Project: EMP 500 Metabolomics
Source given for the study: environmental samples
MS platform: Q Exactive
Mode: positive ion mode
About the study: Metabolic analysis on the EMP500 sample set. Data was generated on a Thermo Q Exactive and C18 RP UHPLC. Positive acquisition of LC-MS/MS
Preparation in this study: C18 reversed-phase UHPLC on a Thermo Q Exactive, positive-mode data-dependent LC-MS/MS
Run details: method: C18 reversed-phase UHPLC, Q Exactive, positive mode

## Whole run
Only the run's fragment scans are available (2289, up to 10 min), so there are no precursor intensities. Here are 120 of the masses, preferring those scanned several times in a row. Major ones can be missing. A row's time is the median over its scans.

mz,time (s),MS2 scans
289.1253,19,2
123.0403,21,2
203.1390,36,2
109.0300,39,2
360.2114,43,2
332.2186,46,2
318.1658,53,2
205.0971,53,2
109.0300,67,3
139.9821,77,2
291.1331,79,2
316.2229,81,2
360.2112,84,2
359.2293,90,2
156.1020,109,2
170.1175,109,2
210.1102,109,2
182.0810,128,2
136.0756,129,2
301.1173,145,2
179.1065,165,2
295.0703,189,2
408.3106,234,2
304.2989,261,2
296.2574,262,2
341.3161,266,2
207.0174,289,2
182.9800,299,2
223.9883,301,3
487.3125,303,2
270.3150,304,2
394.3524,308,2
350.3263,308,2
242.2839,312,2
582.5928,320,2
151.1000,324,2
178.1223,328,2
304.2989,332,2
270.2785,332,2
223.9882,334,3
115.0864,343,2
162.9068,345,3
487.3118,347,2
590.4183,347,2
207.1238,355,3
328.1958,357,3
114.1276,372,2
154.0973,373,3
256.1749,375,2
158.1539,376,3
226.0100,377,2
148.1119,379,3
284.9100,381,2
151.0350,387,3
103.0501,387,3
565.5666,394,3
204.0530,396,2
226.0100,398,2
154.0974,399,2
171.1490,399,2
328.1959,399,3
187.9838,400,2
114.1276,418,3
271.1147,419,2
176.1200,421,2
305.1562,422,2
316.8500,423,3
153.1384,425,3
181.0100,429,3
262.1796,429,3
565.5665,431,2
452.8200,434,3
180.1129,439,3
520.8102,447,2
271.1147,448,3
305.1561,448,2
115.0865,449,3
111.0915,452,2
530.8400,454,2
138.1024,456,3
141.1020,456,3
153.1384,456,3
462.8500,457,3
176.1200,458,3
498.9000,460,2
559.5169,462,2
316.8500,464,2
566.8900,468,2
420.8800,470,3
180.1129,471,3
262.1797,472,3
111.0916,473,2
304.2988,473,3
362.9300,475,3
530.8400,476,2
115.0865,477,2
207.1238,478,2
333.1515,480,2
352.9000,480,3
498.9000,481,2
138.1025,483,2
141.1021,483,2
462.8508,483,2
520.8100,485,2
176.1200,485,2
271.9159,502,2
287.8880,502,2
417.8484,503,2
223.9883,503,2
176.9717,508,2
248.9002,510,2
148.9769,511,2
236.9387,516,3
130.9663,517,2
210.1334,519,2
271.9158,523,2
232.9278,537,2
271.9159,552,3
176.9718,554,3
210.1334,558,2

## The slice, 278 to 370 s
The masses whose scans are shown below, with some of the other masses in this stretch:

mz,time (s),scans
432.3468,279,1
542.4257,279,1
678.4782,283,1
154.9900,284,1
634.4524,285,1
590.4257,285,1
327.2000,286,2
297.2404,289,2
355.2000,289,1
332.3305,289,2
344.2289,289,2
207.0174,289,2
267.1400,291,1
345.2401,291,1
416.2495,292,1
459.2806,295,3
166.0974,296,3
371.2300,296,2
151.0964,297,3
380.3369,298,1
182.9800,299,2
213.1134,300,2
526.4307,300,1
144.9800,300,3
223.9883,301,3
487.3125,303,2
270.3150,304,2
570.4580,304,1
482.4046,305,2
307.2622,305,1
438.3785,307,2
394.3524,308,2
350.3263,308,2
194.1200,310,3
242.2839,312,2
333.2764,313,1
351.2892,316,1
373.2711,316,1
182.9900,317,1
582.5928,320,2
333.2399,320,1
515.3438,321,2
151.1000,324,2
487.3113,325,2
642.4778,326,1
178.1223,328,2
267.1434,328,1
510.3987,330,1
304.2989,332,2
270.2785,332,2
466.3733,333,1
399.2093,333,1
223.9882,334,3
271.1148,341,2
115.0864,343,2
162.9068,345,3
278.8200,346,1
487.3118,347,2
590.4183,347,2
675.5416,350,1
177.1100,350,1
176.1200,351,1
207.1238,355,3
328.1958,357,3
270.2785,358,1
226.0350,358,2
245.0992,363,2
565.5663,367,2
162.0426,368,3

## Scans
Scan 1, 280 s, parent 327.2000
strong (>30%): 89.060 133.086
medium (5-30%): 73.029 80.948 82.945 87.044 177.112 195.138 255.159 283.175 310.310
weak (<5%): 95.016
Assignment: [M+H]+ of C14H30O8, probably heptaethylene glycol, OCCOCCOCCOCCOCCOCCOCCO. (p = 0.72). Class: Organooxygen compounds.
Peaks: 283.175 C12H27O7+ (C2H4O lost) | 255.159 C14H23O4+ | 195.138 C12H19O2+ | 177.112 C8H17O4+ (*CCOCCOCCOCCO) | 133.086 C6H13O3+ (*CCOCCOCCO) | 89.060 C4H9O2+ (*CCOCCO) | 87.044 C4H7O2+ | 73.029 C3H5O2+
Candidates for C14H30O8 [M+H]+, with the chance of each: heptaethylene glycol, OCCOCCOCCOCCOCCOCCOCCO, p=0.72 | not listed, p=0.28

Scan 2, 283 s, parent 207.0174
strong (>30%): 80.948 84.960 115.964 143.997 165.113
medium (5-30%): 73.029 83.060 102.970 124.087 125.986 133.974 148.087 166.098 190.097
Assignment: Likely inorganic or metal-containing ion. This scan alone may not settle the call. (p = 0.78)

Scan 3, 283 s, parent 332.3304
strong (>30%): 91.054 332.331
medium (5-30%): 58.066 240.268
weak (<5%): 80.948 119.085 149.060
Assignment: Likely Benzyl-dimethyl-tetradecylammonium, CCCCCCCCCCCCCC[N+](C)(C)Cc1ccccc1 or a close isomer (C23H42N, [M]+). (p = 0.86).
Peaks: 332.331 C23H42N+ (precursor) | 240.268 C16H34N+ (C7H8 lost) | 119.085 C9H11+ | 91.054 C7H7+ | 58.066 C3H8N+

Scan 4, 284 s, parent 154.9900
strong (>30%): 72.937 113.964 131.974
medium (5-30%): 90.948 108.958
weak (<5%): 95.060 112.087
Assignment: Likely inorganic or metal-containing ion. (p = 0.80)

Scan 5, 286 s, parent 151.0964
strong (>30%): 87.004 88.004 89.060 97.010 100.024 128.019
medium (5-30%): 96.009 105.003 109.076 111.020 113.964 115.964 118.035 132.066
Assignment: Composition C6H15O4+; not identified further. Much of the strong signal is not assigned to this ion.

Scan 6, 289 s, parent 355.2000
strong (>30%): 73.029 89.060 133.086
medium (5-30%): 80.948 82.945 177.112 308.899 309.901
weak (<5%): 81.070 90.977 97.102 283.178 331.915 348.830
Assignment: Low-mass fragments fit 133.086 C6H13O3+, 89.060 C4H9O2+, 73.029 C3H5O2+. Possible markers: 133.086 (polyethylene glycol unit), 89.060 (polyethylene glycol unit). Formula candidates: C17H33NaO4P+, score 0.09.

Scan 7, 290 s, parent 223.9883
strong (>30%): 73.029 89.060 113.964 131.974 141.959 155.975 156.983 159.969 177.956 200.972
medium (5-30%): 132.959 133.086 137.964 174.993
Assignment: Likely inorganic or metal-containing ion. (p = 0.80)

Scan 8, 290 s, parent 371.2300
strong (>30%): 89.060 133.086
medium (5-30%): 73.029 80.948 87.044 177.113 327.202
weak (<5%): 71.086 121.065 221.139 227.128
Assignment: Likely Octaethylene glycol, OCCOCCOCCOCCOCCOCCOCCOCCO or a close isomer (C16H34O9, [M+H]+). (p = 0.77).
Peaks: 327.202 C14H31O8+ (C2H4O lost) | 177.113 C8H17O4+ | 133.086 C6H13O3+ | 89.060 C4H9O2+ | 87.044 C4H7O2+ | 73.029 C3H5O2+
Candidates for C16H34O9 [M+H]+, with the chance of each: Octaethylene glycol, OCCOCCOCCOCCOCCOCCOCCOCCO, p=0.46 | not listed, p=0.54

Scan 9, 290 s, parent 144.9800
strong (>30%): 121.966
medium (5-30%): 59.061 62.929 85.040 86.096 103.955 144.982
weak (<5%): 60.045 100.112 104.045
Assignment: No annotation.

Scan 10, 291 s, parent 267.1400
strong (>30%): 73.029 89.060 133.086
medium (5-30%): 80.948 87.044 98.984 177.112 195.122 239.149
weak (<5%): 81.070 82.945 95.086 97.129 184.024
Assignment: Low-mass fragments fit 89.060 C4H9O2+, 87.044 C4H7O2+, 73.029 C3H5O2+. Possible markers: 89.060 (polyethylene glycol unit).

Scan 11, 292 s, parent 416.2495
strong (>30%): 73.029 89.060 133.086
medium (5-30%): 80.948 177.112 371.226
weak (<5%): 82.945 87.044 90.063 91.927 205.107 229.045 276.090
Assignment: C17H38NO10+; most likely C17H34O10 as [M+NH4]+. No structure assigned. (p = 0.89).
Peaks: 371.226 C16H35O9+ (CH3NO lost) | 177.112 C8H17O4+ | 133.086 C6H13O3+ | 89.060 C4H9O2+ | 73.029 C3H5O2+
Candidates for C17H34O10 [M+NH4]+, with the chance of each: O=COCCOCCOCCOCCOCCOCCOCCOCCO (in silico), p=0.21 | not listed, p=0.79

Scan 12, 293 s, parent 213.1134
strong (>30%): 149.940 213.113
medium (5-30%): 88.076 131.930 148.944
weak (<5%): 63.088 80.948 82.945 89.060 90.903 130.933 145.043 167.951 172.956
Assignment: Likely inorganic or metal-containing ion. (p = 0.80)

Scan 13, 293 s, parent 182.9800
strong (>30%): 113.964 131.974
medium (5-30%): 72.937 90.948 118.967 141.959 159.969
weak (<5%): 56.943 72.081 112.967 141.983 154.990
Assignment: Likely inorganic or metal-containing ion. (p = 0.80)

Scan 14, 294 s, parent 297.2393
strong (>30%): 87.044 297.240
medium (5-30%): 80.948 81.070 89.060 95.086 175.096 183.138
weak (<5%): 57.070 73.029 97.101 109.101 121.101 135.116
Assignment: Tentatively 2-(2-dodecoxyethoxy)ethanol, CCCCCCCCCCCCOCCOCCO or a related isomer (C16H34O3, [M+Na]+). This ion alone may not settle the call. (p = 0.69).
Peaks: 297.240 C16H34NaO3+ (precursor) | 135.116 C10H15+ | 121.101 C9H13+ | 109.101 C8H13+ | 97.101 C7H13+ | 95.086 C7H11+ | 87.044 C4H7O2+ | 81.070 C6H9+ | 73.029 C3H5O2+ | 57.070 C4H9+

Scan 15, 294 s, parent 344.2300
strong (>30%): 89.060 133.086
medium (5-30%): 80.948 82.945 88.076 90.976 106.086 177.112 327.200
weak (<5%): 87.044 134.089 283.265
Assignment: Low-mass fragments fit 133.086 C6H13O3+, 106.086 C4H12NO2+, 89.060 C4H9O2+, 88.076 C4H10NO+. Possible markers: 133.086 (polyethylene glycol unit), 89.060 (polyethylene glycol unit).

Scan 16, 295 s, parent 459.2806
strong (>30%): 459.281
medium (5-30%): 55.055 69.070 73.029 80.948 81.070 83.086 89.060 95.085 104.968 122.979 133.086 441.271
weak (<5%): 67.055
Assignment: [M+H]+ of C20H42O11, probably decaethylene glycol, OCCOCCOCCOCCOCCOCCOCCOCCOCCOCCO. This scan alone may not settle the call. (p = 0.77).
Peaks: 459.281 C20H43O11+ (precursor) | 441.271 C20H41O10+ (H2O lost) | 133.086 C6H13O3+ (*CCOCCOCCO) | 95.085 C7H11+ | 89.060 C4H9O2+ (*CCOCCO) | 83.086 C6H11+ | 81.070 C6H9+ | 73.029 C3H5O2+ | 69.070 C5H9+ | 67.055 C5H7+ | 55.055 C4H7+
Candidates for C20H42O11 [M+H]+, with the chance of each: decaethylene glycol, OCCOCCOCCOCCOCCOCCOCCOCCOCCOCCO, p=0.77 | not listed, p=0.23

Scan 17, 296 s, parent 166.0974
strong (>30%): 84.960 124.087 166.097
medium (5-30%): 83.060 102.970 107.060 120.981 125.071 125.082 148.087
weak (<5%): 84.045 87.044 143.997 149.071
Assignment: Best ion formula, uncertain: C8H12N3O+. (p = 0.68).
Peaks: 166.097 C8H12N3O+ (precursor) | 148.087 C8H10N3+ (H2O lost) | 125.071 C6H9N2O+ (C2H3N lost) | 124.087 C6H10N3+ (C2H2O lost) | 107.060 C6H7N2+ (C2H5NO lost) | 84.045 C4H6NO+ (C4H6N2 lost) | 83.060 C4H7N2+ (C4H5NO lost)
Candidates for C8H11N3O [M+H]+, with the chance of each: N-(4,6-dimethylpyrimidin-2-yl)acetamide, CC(=O)Nc1nc(C)cc(C)n1, p=0.04 | 1-(4,6-dimethyl-1,3,5-triazin-2-yl)propan-2-one, CC(=O)Cc1nc(C)nc(C)n1, p=0.03 | N-(2,6-dimethylpyrimidin-4-yl)acetamide, CC(=O)Nc1cc(C)nc(C)n1 (in silico), p=0.03 | not listed, p=0.90

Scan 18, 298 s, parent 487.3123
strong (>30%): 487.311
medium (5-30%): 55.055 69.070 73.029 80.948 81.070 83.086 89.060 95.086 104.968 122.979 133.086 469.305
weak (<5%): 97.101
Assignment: Low-mass fragments fit 133.086 C6H13O3+, 97.101 C7H13+, 95.086 C7H11+, 89.060 C4H9O2+, 83.086 C6H11+, 81.070 C6H9+, 73.029 C3H5O2+, 69.070 C5H9+, 55.055 C4H7+. Possible markers: 133.086 (polyethylene glycol unit), 89.060 (polyethylene glycol unit).

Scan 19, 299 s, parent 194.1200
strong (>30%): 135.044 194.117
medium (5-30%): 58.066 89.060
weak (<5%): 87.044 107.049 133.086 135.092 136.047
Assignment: C11H16NO2+; most likely C11H15NO2 as [M+H]+. No structure assigned. (p = 0.83).
Peaks: 194.117 C11H16NO2+ (precursor) | 135.044 C8H7O2+ (C3H9N lost) | 107.049 C7H7O+ (C4H9NO lost) | 87.044 C4H7O2+ | 58.066 C3H8N+
Candidates for C11H15NO2 [M+H]+, with the chance of each: Butyl 4-aminobenzoate, CCCCOC(=O)c1ccc(N)cc1, p=0.20 | pentyl pyridine-4-carboxylate, CCCCCOC(=O)c1ccncc1, p=0.04 | not listed, p=0.76

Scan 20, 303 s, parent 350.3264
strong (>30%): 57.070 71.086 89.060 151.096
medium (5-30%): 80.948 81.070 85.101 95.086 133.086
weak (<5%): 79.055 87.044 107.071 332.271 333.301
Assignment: Tentatively 2-[2-(2-tridecoxyethoxy)ethoxy]ethanol, CCCCCCCCCCCCCOCCOCCOCCO or a related isomer (C19H40O4, [M+NH4]+). (p = 0.57).
Peaks: 151.096 C6H15O4+ | 95.086 C7H11+ | 87.044 C4H7O2+ | 85.101 C6H13+ | 81.070 C6H9+ | 71.086 C5H11+ | 57.070 C4H9+

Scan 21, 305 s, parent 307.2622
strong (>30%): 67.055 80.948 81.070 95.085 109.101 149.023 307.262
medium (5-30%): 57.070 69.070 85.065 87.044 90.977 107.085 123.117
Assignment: Composition C20H35O2+; not identified further. (p = 0.98).
Peaks: 307.262 C20H35O2+ (precursor) | 123.117 C9H15+ | 109.101 C8H13+ | 107.085 C8H11+ | 95.085 C7H11+ | 87.044 C4H7O2+ | 85.065 C5H9O+ | 81.070 C6H9+ | 69.070 C5H9+ | 67.055 C5H7+ | 57.070 C4H9+

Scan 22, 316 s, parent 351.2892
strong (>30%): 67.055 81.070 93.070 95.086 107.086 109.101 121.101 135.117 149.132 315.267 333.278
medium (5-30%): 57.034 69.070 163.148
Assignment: Composition C22H39O3+; not identified further. (p = 1.00).
Peaks: 333.278 C22H37O2+ (H2O lost) | 315.267 C22H35O+ (2 H2O lost) | 163.148 C12H19+ | 149.132 C11H17+ | 135.117 C10H15+ | 121.101 C9H13+ | 109.101 C8H13+ | 107.086 C8H11+ | 95.086 C7H11+ | 93.070 C7H9+ | 81.070 C6H9+ | 69.070 C5H9+ | 67.055 C5H7+ | 57.034 C3H5O+

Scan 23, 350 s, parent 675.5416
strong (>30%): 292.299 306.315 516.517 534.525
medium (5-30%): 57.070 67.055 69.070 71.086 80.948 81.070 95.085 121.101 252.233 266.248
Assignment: C37H76N2O6P+; most likely C37H75N2O6P as [M+H]+. No structure assigned. (p = 0.99).
Peaks: 534.525 C35H68NO2+ | 306.315 C21H40N+ | 292.299 C20H38N+ | 266.248 C17H32NO+ | 252.233 C16H30NO+ | 121.101 C9H13+ | 95.085 C7H11+ | 81.070 C6H9+ | 71.086 C5H11+ | 69.070 C5H9+ | 67.055 C5H7+ | 57.070 C4H9+

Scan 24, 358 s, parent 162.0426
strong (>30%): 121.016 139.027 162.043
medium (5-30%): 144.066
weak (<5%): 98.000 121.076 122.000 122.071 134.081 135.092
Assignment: Probably not a sample metabolite as such: calcium adduct ion, CaC2H10N4O2+. (p = 0.67)

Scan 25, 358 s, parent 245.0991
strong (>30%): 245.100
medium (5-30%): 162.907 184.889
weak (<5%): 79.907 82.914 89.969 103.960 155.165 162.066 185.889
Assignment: Best ion formula, uncertain: C9H18NaO6+. This ion alone may not settle the call.

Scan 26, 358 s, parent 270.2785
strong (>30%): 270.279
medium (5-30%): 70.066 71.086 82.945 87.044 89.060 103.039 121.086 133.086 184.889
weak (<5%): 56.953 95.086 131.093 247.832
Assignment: Best ion formula, uncertain: C17H36NO+. This scan alone may not settle the call.

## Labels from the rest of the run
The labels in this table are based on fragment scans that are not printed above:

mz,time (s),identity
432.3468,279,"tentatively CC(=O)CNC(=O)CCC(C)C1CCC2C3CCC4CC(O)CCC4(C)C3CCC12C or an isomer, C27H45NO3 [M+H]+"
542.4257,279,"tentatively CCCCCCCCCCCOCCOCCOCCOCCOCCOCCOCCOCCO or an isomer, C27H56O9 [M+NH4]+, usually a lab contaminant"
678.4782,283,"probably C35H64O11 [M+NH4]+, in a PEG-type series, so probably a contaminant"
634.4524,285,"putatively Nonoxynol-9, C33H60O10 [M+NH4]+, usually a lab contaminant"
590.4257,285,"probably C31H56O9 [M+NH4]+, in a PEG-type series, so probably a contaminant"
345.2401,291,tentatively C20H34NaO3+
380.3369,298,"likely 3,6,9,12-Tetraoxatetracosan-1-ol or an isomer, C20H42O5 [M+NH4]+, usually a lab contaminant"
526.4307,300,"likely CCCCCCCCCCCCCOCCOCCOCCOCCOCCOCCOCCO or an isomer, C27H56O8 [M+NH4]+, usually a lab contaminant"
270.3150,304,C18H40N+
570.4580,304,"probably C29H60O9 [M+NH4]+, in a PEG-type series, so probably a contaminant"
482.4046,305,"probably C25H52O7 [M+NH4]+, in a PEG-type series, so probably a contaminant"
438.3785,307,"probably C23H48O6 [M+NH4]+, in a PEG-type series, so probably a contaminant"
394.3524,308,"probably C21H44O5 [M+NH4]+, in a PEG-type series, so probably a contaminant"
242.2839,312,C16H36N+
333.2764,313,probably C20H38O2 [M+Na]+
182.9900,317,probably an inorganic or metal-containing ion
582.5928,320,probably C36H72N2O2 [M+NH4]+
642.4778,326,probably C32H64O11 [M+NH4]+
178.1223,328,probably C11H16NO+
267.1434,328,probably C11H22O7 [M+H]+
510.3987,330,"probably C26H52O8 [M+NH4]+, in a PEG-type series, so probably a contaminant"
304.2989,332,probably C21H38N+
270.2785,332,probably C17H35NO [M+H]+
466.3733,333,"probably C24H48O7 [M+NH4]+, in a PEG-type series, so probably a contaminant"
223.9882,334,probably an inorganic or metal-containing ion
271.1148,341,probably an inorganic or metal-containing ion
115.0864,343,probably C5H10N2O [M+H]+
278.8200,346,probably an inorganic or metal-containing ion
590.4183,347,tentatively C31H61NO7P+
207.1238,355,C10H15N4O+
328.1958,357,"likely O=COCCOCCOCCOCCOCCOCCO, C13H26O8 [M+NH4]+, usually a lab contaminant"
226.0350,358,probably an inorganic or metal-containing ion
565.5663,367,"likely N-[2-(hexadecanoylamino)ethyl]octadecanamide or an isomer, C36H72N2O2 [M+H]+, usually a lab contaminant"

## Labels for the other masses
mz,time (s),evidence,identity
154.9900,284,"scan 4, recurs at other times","probably an inorganic or metal-containing ion (perhaps background, or a peak's tail)"
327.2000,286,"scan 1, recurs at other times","likely heptaethylene glycol, C14H30O8 [M+H]+, usually a lab contaminant (perhaps background, or a peak's tail)"
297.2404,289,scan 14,"tentatively 2-(2-dodecoxyethoxy)ethanol or an isomer, C16H34O3 [M+Na]+, usually a lab contaminant"
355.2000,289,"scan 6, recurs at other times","unknown (perhaps background, or a peak's tail)"
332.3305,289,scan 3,"likely Benzyl-dimethyl-tetradecylammonium or an isomer, C23H42N [M]+, usually a lab contaminant"
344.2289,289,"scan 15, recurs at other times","unknown (perhaps background, or a peak's tail)"
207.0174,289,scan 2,probably an inorganic or metal-containing ion
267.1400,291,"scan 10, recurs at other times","unknown (perhaps background, or a peak's tail)"
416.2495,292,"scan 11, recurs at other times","probably C17H34O10 [M+NH4]+ (perhaps background, or a peak's tail)"
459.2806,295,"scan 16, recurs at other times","likely decaethylene glycol, C20H42O11 [M+H]+, usually a lab contaminant (perhaps background, or a peak's tail)"
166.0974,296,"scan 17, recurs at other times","tentatively C8H12N3O+ (perhaps background, or a peak's tail)"
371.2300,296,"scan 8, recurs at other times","likely Octaethylene glycol or an isomer, C16H34O9 [M+H]+, usually a lab contaminant (perhaps background, or a peak's tail)"
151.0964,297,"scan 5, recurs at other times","probably C6H15O4+ (the spectrum may be mixed) (perhaps background, or a peak's tail)"
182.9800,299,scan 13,probably an inorganic or metal-containing ion
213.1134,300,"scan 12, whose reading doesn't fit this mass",unknown
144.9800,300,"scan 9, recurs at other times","unknown (perhaps background, or a peak's tail)"
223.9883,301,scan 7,probably an inorganic or metal-containing ion
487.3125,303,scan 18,unknown
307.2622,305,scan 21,C20H35O2+
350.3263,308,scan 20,"tentatively 2-[2-(2-tridecoxyethoxy)ethoxy]ethanol or an isomer, C19H40O4 [M+NH4]+, usually a lab contaminant"
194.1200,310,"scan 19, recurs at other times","probably C11H15NO2 [M+H]+ (perhaps background, or a peak's tail)"
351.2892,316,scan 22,C22H39O3+
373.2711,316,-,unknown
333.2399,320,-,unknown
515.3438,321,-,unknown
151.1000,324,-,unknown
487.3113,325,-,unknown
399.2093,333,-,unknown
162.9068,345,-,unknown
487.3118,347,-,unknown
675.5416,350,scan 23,probably C37H75N2O6P [M+H]+
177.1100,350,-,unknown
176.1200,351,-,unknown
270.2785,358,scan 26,tentatively C17H36NO+
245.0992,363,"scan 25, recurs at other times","tentatively C9H18NaO6+ (perhaps background, or a peak's tail)"
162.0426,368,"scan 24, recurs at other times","probably a calcium adduct ion (perhaps background, or a peak's tail)"